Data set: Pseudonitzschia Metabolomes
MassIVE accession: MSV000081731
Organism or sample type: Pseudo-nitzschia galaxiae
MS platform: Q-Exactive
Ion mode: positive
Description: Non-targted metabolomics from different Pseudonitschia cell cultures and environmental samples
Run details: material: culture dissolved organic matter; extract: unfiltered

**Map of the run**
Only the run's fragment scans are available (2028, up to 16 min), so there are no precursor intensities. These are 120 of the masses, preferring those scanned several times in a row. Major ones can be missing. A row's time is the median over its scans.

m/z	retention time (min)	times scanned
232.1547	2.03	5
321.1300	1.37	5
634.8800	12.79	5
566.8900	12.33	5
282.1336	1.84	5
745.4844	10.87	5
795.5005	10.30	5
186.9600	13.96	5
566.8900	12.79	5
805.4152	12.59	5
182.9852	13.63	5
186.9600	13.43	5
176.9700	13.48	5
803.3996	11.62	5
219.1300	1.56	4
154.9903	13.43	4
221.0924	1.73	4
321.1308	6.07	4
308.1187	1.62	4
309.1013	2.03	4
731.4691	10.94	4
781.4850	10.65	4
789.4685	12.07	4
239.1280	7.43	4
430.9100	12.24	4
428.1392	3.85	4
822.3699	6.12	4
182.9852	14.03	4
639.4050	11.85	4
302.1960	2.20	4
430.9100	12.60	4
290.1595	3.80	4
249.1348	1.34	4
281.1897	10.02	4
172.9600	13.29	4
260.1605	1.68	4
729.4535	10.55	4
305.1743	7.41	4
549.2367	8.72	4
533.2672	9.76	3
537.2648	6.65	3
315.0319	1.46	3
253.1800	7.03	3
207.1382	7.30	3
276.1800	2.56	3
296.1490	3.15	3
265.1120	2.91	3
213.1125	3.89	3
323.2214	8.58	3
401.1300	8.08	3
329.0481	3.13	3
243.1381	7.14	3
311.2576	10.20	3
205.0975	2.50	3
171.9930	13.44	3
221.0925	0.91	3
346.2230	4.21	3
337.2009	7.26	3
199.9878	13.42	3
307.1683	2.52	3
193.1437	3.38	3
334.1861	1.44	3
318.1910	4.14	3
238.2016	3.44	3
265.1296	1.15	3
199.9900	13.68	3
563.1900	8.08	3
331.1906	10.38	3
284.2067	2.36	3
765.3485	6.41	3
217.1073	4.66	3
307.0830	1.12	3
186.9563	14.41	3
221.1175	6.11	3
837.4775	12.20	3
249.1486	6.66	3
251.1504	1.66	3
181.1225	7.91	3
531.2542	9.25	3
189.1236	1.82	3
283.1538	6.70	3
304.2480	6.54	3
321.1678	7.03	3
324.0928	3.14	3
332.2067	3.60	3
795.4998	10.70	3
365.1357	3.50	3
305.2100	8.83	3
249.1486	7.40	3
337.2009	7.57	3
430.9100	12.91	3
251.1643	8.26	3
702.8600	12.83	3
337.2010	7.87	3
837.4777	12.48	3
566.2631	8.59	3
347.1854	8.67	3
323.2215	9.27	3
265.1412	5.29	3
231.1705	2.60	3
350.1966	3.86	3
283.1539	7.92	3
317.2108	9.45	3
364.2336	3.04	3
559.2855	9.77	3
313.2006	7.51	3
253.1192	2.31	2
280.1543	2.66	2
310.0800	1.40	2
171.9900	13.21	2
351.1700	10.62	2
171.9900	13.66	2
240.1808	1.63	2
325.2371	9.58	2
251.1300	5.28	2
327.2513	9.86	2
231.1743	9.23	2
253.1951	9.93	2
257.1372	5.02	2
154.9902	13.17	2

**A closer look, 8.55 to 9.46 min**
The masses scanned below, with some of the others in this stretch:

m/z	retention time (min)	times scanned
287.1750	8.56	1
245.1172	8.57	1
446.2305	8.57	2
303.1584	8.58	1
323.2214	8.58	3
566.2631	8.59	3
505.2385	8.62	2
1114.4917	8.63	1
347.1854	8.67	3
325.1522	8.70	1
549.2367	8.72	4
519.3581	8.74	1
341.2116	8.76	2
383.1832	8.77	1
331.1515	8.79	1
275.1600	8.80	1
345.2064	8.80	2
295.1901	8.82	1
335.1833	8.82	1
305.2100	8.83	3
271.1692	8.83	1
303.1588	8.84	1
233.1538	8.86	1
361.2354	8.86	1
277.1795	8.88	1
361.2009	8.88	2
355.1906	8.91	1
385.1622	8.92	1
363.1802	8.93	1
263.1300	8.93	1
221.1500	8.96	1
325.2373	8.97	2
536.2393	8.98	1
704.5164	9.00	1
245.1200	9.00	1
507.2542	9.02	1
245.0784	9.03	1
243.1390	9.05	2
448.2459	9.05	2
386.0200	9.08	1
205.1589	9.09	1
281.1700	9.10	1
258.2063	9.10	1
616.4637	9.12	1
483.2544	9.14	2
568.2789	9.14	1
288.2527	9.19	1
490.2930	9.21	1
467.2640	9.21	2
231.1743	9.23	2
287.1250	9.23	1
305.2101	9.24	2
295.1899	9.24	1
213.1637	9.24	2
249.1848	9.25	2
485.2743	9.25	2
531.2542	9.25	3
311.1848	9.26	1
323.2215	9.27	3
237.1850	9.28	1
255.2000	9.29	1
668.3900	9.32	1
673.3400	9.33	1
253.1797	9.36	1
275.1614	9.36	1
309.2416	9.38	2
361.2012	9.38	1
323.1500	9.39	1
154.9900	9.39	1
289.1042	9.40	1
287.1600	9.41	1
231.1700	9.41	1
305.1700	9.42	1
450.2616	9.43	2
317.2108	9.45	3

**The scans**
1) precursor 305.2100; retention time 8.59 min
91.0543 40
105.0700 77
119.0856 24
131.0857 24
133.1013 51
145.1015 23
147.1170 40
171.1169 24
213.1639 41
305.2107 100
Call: Tentatively the lipid MG 16:4 (C19H30O4, [M+H-H2O]+).
Peak formulas, by exact mass: 91.0543 C7H7+ | 105.0700 C8H9+ | 119.0856 C9H11+ | 131.0857 C10H11+ | 133.1013 C10H13+ | 145.1015 C11H13+ | 147.1170 C11H15+ | 171.1169 C13H15+ | 213.1639 C16H21+ | 305.2107 C19H29O3+ precursor

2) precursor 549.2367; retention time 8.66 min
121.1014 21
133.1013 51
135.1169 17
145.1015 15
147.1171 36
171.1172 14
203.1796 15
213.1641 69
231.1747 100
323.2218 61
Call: Tentatively the lipid SQMG 16:4 (C25H40O11S, [M+H]+).
Peak formulas, by exact mass: 121.1014 C9H13+ | 133.1013 C10H13+ | 135.1169 C10H15+ | 145.1015 C11H13+ | 147.1171 C11H15+ | 171.1172 C13H15+ | 203.1796 C15H23+ | 213.1641 C16H21+ | 231.1747 C16H23O+ | 323.2218 C19H31O4+

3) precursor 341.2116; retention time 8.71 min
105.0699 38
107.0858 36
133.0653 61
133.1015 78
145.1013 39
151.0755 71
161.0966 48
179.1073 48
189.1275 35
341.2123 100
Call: The ion is C22H29O3+.
Peak formulas, by exact mass: 105.0699 C8H9+ | 107.0858 C8H11+ | 133.0653 C9H9O+ | 133.1015 C10H13+ | 145.1013 C11H13+ | 151.0755 C9H11O2+ | 161.0966 C11H13O+ | 179.1073 C11H15O2+ | 189.1275 C13H17O+ | 341.2123 C22H29O3+ precursor

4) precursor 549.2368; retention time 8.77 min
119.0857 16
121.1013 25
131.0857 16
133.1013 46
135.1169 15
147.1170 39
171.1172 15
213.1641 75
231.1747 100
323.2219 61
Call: Tentatively the lipid SQMG 16:4 (C25H40O11S, [M+H]+).
Peak formulas, by exact mass: 119.0857 C9H11+ | 121.1013 C9H13+ | 131.0857 C10H11+ | 133.1013 C10H13+ | 135.1169 C10H15+ | 147.1170 C11H15+ | 171.1172 C13H15+ | 213.1641 C16H21+ | 231.1747 C16H23O+ | 323.2219 C19H31O4+

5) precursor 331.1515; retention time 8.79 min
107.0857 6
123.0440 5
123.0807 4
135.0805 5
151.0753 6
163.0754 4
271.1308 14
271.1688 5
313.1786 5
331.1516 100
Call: C17H24NaO5+; most likely C17H24O5 as [M+Na]+. No structure assigned.
Peak formulas, by exact mass: 107.0857 C8H11+ | 123.0440 C7H7O2+ | 123.0807 C8H11O+ | 135.0805 C9H11O+ | 151.0753 C9H11O2+ | 163.0754 C10H11O2+ | 271.1308 C15H20NaO3+ | 331.1516 C17H24NaO5+ precursor

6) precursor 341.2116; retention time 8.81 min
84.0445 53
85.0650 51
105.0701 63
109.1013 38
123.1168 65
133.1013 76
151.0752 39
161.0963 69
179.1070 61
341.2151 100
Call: Ion formula probably C22H29O3+. This scan alone may not settle the call.
Peak formulas, by exact mass: 85.0650 C5H9O+ | 105.0701 C8H9+ | 109.1013 C8H13+ | 123.1168 C9H15+ | 133.1013 C10H13+ | 151.0752 C9H11O2+ | 161.0963 C11H13O+ | 179.1070 C11H15O2+ | 341.2151 C22H29O3+ precursor

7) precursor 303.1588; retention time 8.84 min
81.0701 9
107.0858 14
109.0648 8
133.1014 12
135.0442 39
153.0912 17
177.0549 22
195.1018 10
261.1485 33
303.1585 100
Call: Ion formula probably C18H23O4+.
Peak formulas, by exact mass: 81.0701 C6H9+ | 107.0858 C8H11+ | 109.0648 C7H9O+ | 133.1014 C10H13+ | 135.0442 C8H7O2+ | 153.0912 C9H13O2+ | 177.0549 C10H9O3+ | 195.1018 C11H15O3+ | 261.1485 C16H21O3+ | 303.1585 C18H23O4+ precursor

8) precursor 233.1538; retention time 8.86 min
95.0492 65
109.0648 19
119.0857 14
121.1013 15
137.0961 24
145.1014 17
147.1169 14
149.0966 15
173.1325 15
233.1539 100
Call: The ion is C15H21O2+.
Peak formulas, by exact mass: 95.0492 C6H7O+ | 109.0648 C7H9O+ | 119.0857 C9H11+ | 121.1013 C9H13+ | 137.0961 C9H13O+ | 145.1014 C11H13+ | 147.1169 C11H15+ | 149.0966 C10H13O+ | 173.1325 C13H17+ | 233.1539 C15H21O2+ precursor

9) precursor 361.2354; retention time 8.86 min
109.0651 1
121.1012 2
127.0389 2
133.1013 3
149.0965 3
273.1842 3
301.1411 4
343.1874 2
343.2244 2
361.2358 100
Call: Ion formula probably C20H34NaO4+.
Peak formulas, by exact mass: 109.0651 C7H9O+ | 121.1012 C9H13+ | 127.0389 C6H7O3+ | 133.1013 C10H13+ | 149.0965 C10H13O+ | 273.1842 C18H25O2+ | 343.2244 C20H32NaO3+ | 361.2358 C20H34NaO4+ precursor

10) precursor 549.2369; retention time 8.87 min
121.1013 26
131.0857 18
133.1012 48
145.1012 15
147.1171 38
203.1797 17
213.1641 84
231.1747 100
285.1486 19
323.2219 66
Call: Tentatively the lipid SQMG 16:4 (C25H40O11S, [M+H]+).
Peak formulas, by exact mass: 121.1013 C9H13+ | 131.0857 C10H11+ | 133.1012 C10H13+ | 145.1012 C11H13+ | 147.1171 C11H15+ | 203.1797 C15H23+ | 213.1641 C16H21+ | 231.1747 C16H23O+ | 285.1486 C18H21O3+ | 323.2219 C19H31O4+

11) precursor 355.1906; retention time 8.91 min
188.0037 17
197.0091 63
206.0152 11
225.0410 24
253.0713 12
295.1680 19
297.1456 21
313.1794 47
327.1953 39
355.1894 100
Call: Losses from the precursor: CO to 327.1953, C2H2O to 313.1794.

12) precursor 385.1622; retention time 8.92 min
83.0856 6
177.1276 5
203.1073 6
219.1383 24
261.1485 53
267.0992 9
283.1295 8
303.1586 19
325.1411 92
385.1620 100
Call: C20H26NaO6+; most likely C20H26O6 as [M+Na]+. No structure assigned.
Peak formulas, by exact mass: 83.0856 C6H11+ | 177.1276 C12H17O+ | 203.1073 C13H15O2+ | 219.1383 C14H19O2+ | 261.1485 C16H21O3+ | 267.0992 C15H16NaO3+ | 303.1586 C18H23O4+ | 325.1411 C18H22NaO4+ | 385.1620 C20H26NaO6+ precursor

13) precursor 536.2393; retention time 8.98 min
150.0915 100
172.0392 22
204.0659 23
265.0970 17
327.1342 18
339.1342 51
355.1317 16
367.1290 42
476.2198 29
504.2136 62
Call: C29H34N3O7+; most likely C29H33N3O7 as [M+H]+. No structure assigned. Class: Tetrapyrroles and derivatives.
Peak formulas, by exact mass: 150.0915 C9H12NO+ | 172.0392 C10H6NO2+ | 204.0659 C11H10NO3+ | 265.0970 C16H13N2O2+ | 327.1342 C18H19N2O4+ | 339.1342 C19H19N2O4+ | 355.1317 C22H17N3O2+• | 367.1290 C20H19N2O5+ | 504.2136 C28H30N3O6+

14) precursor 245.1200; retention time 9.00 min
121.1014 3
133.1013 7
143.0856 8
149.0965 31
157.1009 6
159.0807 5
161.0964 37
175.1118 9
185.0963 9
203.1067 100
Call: Unknown.

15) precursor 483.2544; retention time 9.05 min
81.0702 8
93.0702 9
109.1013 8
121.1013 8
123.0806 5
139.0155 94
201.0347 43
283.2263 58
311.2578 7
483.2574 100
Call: Fragments with one fitting formula: 123.0806 C8H11O+, 121.1013 C9H13+, 109.1013 C8H13+, 93.0702 C7H9+, 81.0702 C6H9+.

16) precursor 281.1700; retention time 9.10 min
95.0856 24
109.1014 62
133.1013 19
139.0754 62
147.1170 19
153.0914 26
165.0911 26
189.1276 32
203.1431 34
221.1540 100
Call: Fragments with one fitting formula: 147.1170 C11H15+, 133.1013 C10H13+, 109.1014 C8H13+, 95.0856 C7H11+.

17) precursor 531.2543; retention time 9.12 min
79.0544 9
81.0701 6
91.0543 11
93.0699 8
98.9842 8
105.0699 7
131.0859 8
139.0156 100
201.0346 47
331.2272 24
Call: Fragments with one fitting formula: 131.0859 C10H11+, 105.0699 C8H9+, 93.0699 C7H9+, 91.0543 C7H7+, 81.0701 C6H9+, 79.0544 C6H7+. Candidate ion formulas, none certain: C26H44O7PS+ 0.09.

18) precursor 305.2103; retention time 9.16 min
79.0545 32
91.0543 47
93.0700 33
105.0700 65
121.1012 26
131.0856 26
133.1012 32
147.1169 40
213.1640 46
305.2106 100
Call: Tentatively the lipid MG 16:4 (C19H30O4, [M+H-H2O]+).
Peak formulas, by exact mass: 79.0545 C6H7+ | 91.0543 C7H7+ | 93.0700 C7H9+ | 105.0700 C8H9+ | 121.1012 C9H13+ | 131.0856 C10H11+ | 133.1012 C10H13+ | 147.1169 C11H15+ | 213.1640 C16H21+ | 305.2106 C19H29O3+ precursor

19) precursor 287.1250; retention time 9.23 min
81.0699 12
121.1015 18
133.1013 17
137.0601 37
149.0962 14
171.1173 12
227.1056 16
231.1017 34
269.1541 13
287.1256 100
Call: Ion formula probably C15H20NaO4+.
Peak formulas, by exact mass: 81.0699 C6H9+ | 121.1015 C9H13+ | 133.1013 C10H13+ | 137.0601 C8H9O2+ | 149.0962 C10H13O+ | 171.1173 C13H15+ | 231.1017 C14H15O3+ | 287.1256 C15H20NaO4+ precursor

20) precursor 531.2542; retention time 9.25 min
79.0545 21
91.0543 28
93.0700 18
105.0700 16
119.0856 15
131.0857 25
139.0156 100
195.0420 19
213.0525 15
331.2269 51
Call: Fragments with one fitting formula: 131.0857 C10H11+, 119.0856 C9H11+, 105.0700 C8H9+, 93.0700 C7H9+, 91.0543 C7H7+, 79.0545 C6H7+. Often a marker: 91.0543 (benzyl or tropylium); isomers are possible. Candidate ion formulas, none certain: C26H44O7PS+ 0.09.

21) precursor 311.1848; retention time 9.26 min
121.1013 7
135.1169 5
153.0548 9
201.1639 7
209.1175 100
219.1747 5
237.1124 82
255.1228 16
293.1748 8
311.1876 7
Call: C17H27O5+; most likely C17H26O5 as [M+H]+. No structure assigned.
Peak formulas, by exact mass: 121.1013 C9H13+ | 135.1169 C10H15+ | 153.0548 C8H9O3+ | 201.1639 C15H21+ | 209.1175 C12H17O3+ | 219.1747 C15H23O+ | 237.1124 C13H17O4+ | 255.1228 C13H19O5+ | 293.1748 C17H25O4+ | 311.1876 C17H27O5+ precursor

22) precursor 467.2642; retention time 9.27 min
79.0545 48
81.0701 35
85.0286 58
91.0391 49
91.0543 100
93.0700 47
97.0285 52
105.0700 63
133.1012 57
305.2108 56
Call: Likely the lipid MGMG 16:4 (C25H40O9, [M+H-H2O]+).
Peak formulas, by exact mass: 79.0545 C6H7+ | 81.0701 C6H9+ | 85.0286 C4H5O2+ | 91.0391 C3H7O3+ | 91.0543 C7H7+ | 93.0700 C7H9+ | 97.0285 C5H5O2+ | 105.0700 C8H9+ | 133.1012 C10H13+ | 305.2108 C19H29O3+

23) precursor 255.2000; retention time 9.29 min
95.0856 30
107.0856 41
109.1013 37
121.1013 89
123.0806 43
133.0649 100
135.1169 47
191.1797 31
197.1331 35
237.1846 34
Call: Not annotated.

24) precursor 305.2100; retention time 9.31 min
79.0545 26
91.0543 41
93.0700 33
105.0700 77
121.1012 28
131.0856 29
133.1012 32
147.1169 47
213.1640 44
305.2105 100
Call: Tentatively the lipid MG 16:4 (C19H30O4, [M+H-H2O]+).
Peak formulas, by exact mass: 79.0545 C6H7+ | 91.0543 C7H7+ | 93.0700 C7H9+ | 105.0700 C8H9+ | 121.1012 C9H13+ | 131.0856 C10H11+ | 133.1012 C10H13+ | 147.1169 C11H15+ | 213.1640 C16H21+ | 305.2105 C19H29O3+ precursor

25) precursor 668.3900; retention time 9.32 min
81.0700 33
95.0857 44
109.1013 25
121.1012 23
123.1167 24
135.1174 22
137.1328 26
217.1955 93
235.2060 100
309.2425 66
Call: Fragments with one fitting formula: 137.1328 C10H17+, 135.1174 C10H15+, 123.1167 C9H15+, 121.1012 C9H13+, 109.1013 C8H13+, 95.0857 C7H11+, 81.0700 C6H9+. Candidate ion formulas, none certain: C37H54N3O8+ 0.15.

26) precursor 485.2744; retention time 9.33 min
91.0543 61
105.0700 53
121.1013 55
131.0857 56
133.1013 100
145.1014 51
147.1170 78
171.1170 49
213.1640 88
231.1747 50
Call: Appears at about the same time as scan 22, and together they fit one molecule, C25H40O9, as [M+H-H2O]+ there and [M+H]+ here. Tentatively the lipid MGMG 16:4 (C25H40O9, [M+H]+).
Peak formulas, by exact mass: 91.0543 C7H7+ | 105.0700 C8H9+ | 121.1013 C9H13+ | 131.0857 C10H11+ | 133.1013 C10H13+ | 145.1014 C11H13+ | 147.1170 C11H15+ | 171.1170 C13H15+ | 213.1640 C16H21+ | 231.1747 C16H23O+

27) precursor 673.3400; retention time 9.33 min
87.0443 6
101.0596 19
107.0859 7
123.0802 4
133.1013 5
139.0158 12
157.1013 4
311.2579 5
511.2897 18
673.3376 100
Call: Ion formula probably C31H54NaO14+.
Peak formulas, by exact mass: 87.0443 C4H7O2+ | 101.0596 C5H9O2+ | 107.0859 C8H11+ | 123.0802 C8H11O+ | 133.1013 C10H13+ | 157.1013 C12H13+ | 311.2579 C19H35O3+ | 673.3376 C31H54NaO14+ precursor

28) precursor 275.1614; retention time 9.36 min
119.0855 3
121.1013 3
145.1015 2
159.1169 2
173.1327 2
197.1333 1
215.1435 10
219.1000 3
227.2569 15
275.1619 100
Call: C15H24NaO3+; most likely C15H24O3 as [M+Na]+. No structure assigned. This scan alone may not settle the call.
Peak formulas, by exact mass: 119.0855 C9H11+ | 121.1013 C9H13+ | 145.1015 C11H13+ | 159.1169 C12H15+ | 173.1327 C13H17+ | 197.1333 C15H17+ | 215.1435 C15H19O+ | 219.1000 C11H16NaO3+ | 275.1619 C15H24NaO3+ precursor

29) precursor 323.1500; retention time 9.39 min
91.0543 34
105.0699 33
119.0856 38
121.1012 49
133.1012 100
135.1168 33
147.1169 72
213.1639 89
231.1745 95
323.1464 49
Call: Ion formula probably C17H23O6+. This scan alone may not settle the call.
Peak formulas, by exact mass: 91.0543 C7H7+ | 105.0699 C8H9+ | 119.0856 C9H11+ | 121.1012 C9H13+ | 133.1012 C10H13+ | 135.1168 C10H15+ | 147.1169 C11H15+ | 323.1464 C17H23O6+ precursor

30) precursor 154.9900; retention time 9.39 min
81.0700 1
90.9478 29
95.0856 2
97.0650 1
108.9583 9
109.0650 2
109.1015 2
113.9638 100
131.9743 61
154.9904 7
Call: Reads as iron adduct ion (FeC4H7N2O+).

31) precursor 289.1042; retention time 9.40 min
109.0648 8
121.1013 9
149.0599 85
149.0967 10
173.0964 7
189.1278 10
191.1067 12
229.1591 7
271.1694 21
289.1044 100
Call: C14H18NaO5+; most likely C14H18O5 as [M+Na]+. No structure assigned. Another ion of the same compound would help confirm this.
Peak formulas, by exact mass: 109.0648 C7H9O+ | 121.1013 C9H13+ | 149.0599 C9H9O2+ | 149.0967 C10H13O+ | 173.0964 C12H13O+ | 191.1067 C12H15O2+ | 289.1044 C14H18NaO5+ precursor

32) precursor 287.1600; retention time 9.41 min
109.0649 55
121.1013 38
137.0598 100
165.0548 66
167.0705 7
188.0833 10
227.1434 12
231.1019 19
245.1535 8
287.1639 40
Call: Fragments with one fitting formula: 121.1013 C9H13+, 109.0649 C7H9O+.

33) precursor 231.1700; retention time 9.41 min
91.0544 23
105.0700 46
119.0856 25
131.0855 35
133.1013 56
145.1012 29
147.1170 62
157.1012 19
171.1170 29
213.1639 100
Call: No confident match or formula.

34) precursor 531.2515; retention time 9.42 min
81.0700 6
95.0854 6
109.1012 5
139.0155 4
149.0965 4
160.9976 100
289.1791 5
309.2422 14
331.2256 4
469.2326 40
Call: Fragments with one fitting formula: 95.0854 C7H11+, 81.0700 C6H9+.

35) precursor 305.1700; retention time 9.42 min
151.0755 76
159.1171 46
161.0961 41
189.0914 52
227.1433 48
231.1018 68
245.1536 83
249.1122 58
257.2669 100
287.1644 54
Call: Fragments with one fitting formula: 159.1171 C12H15+.

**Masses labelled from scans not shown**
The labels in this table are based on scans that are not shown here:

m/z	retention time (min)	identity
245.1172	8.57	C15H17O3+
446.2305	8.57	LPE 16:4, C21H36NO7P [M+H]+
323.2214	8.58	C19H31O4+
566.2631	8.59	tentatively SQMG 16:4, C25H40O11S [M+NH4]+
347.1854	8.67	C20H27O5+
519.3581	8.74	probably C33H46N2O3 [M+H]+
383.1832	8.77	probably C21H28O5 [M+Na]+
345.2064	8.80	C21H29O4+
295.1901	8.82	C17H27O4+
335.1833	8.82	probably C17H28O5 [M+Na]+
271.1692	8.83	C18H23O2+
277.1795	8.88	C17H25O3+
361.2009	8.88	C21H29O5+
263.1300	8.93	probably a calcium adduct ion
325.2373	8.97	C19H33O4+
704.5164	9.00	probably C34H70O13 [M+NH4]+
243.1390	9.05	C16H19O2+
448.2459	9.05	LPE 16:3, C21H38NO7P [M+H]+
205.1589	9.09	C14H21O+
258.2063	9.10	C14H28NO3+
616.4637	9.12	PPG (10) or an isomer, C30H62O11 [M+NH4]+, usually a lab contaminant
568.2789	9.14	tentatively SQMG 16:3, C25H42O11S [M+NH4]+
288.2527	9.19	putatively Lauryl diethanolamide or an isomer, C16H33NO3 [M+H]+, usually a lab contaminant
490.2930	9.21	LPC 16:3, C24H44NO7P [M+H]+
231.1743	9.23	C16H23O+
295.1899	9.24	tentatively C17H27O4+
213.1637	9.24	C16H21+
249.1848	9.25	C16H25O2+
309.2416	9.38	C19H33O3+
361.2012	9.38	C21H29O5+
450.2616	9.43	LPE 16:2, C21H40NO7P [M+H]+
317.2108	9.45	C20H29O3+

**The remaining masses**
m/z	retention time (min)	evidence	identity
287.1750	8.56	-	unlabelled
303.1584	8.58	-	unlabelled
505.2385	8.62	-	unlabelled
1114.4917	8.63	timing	probably [2M+NH4]+ of the molecule that gives 566.2631 (tentatively SQMG 16:4)
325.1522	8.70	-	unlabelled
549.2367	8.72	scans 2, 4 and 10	tentatively SQMG 16:4, C25H40O11S [M+H]+
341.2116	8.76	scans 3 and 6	C22H29O3+
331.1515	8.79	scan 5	probably C17H24O5 [M+Na]+
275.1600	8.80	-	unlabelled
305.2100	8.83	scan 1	tentatively MG 16:4, C19H30O4 [M+H-H2O]+
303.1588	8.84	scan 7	tentatively C18H23O4+
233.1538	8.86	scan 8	C15H21O2+
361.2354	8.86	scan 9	tentatively C20H34NaO4+
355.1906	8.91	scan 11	unlabelled
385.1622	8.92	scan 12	probably C20H26O6 [M+Na]+
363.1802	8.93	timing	probably [M+H]+ of the molecule that gives 385.1622 (C20H26O6)
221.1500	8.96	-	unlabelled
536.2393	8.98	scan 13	probably C29H33N3O7 [M+H]+
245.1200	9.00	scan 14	unlabelled
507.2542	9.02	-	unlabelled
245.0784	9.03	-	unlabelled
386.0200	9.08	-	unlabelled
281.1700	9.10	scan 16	unlabelled
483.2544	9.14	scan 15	unlabelled
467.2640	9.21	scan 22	likely MGMG 16:4, C25H40O9 [M+H-H2O]+
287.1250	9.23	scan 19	tentatively C15H20NaO4+
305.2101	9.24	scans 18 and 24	tentatively MG 16:4, C19H30O4 [M+H-H2O]+
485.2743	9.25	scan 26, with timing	probably [M+H]+ of the molecule that gives 467.2640 (likely MGMG 16:4)
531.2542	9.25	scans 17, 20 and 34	unlabelled
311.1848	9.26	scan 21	probably C17H26O5 [M+H]+
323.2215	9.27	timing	probably [M+H]+ of the molecule that gives 305.2101 (tentatively MG 16:4)
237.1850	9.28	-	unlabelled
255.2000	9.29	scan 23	unlabelled
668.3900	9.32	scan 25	unlabelled
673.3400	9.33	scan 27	tentatively C31H54NaO14+
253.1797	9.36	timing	probably [M+H]+ of the molecule that gives 275.1614 (C15H24O3)
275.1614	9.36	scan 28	probably C15H24O3 [M+Na]+
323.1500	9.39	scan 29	tentatively C17H23O6+
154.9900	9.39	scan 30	probably an iron adduct ion
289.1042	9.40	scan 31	probably C14H18O5 [M+Na]+
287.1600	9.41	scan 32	unlabelled
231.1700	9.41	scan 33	unlabelled
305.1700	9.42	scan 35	unlabelled

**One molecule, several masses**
- At 8.59 min, 2 masses probably come from one molecule, tentatively SQMG 16:4 (C25H40O11S): 566.2631 [M+NH4]+ and 1114.4917 [2M+NH4]+.
- At 8.92 min, 2 masses probably come from one molecule, C20H26O6: 385.1622 [M+Na]+ and 363.1802 [M+H]+.
- At 9.21 min, 2 masses probably come from one molecule, likely MGMG 16:4 (C25H40O9): 467.2640 [M+H-H2O]+ and 485.2743 [M+H]+.
- At 9.24 min, 2 masses probably come from one molecule, tentatively MG 16:4 (C19H30O4): 305.2101 [M+H-H2O]+ and 323.2215 [M+H]+.
- At 9.36 min, 2 masses probably come from one molecule, C15H24O3: 275.1614 [M+Na]+ and 253.1797 [M+H]+.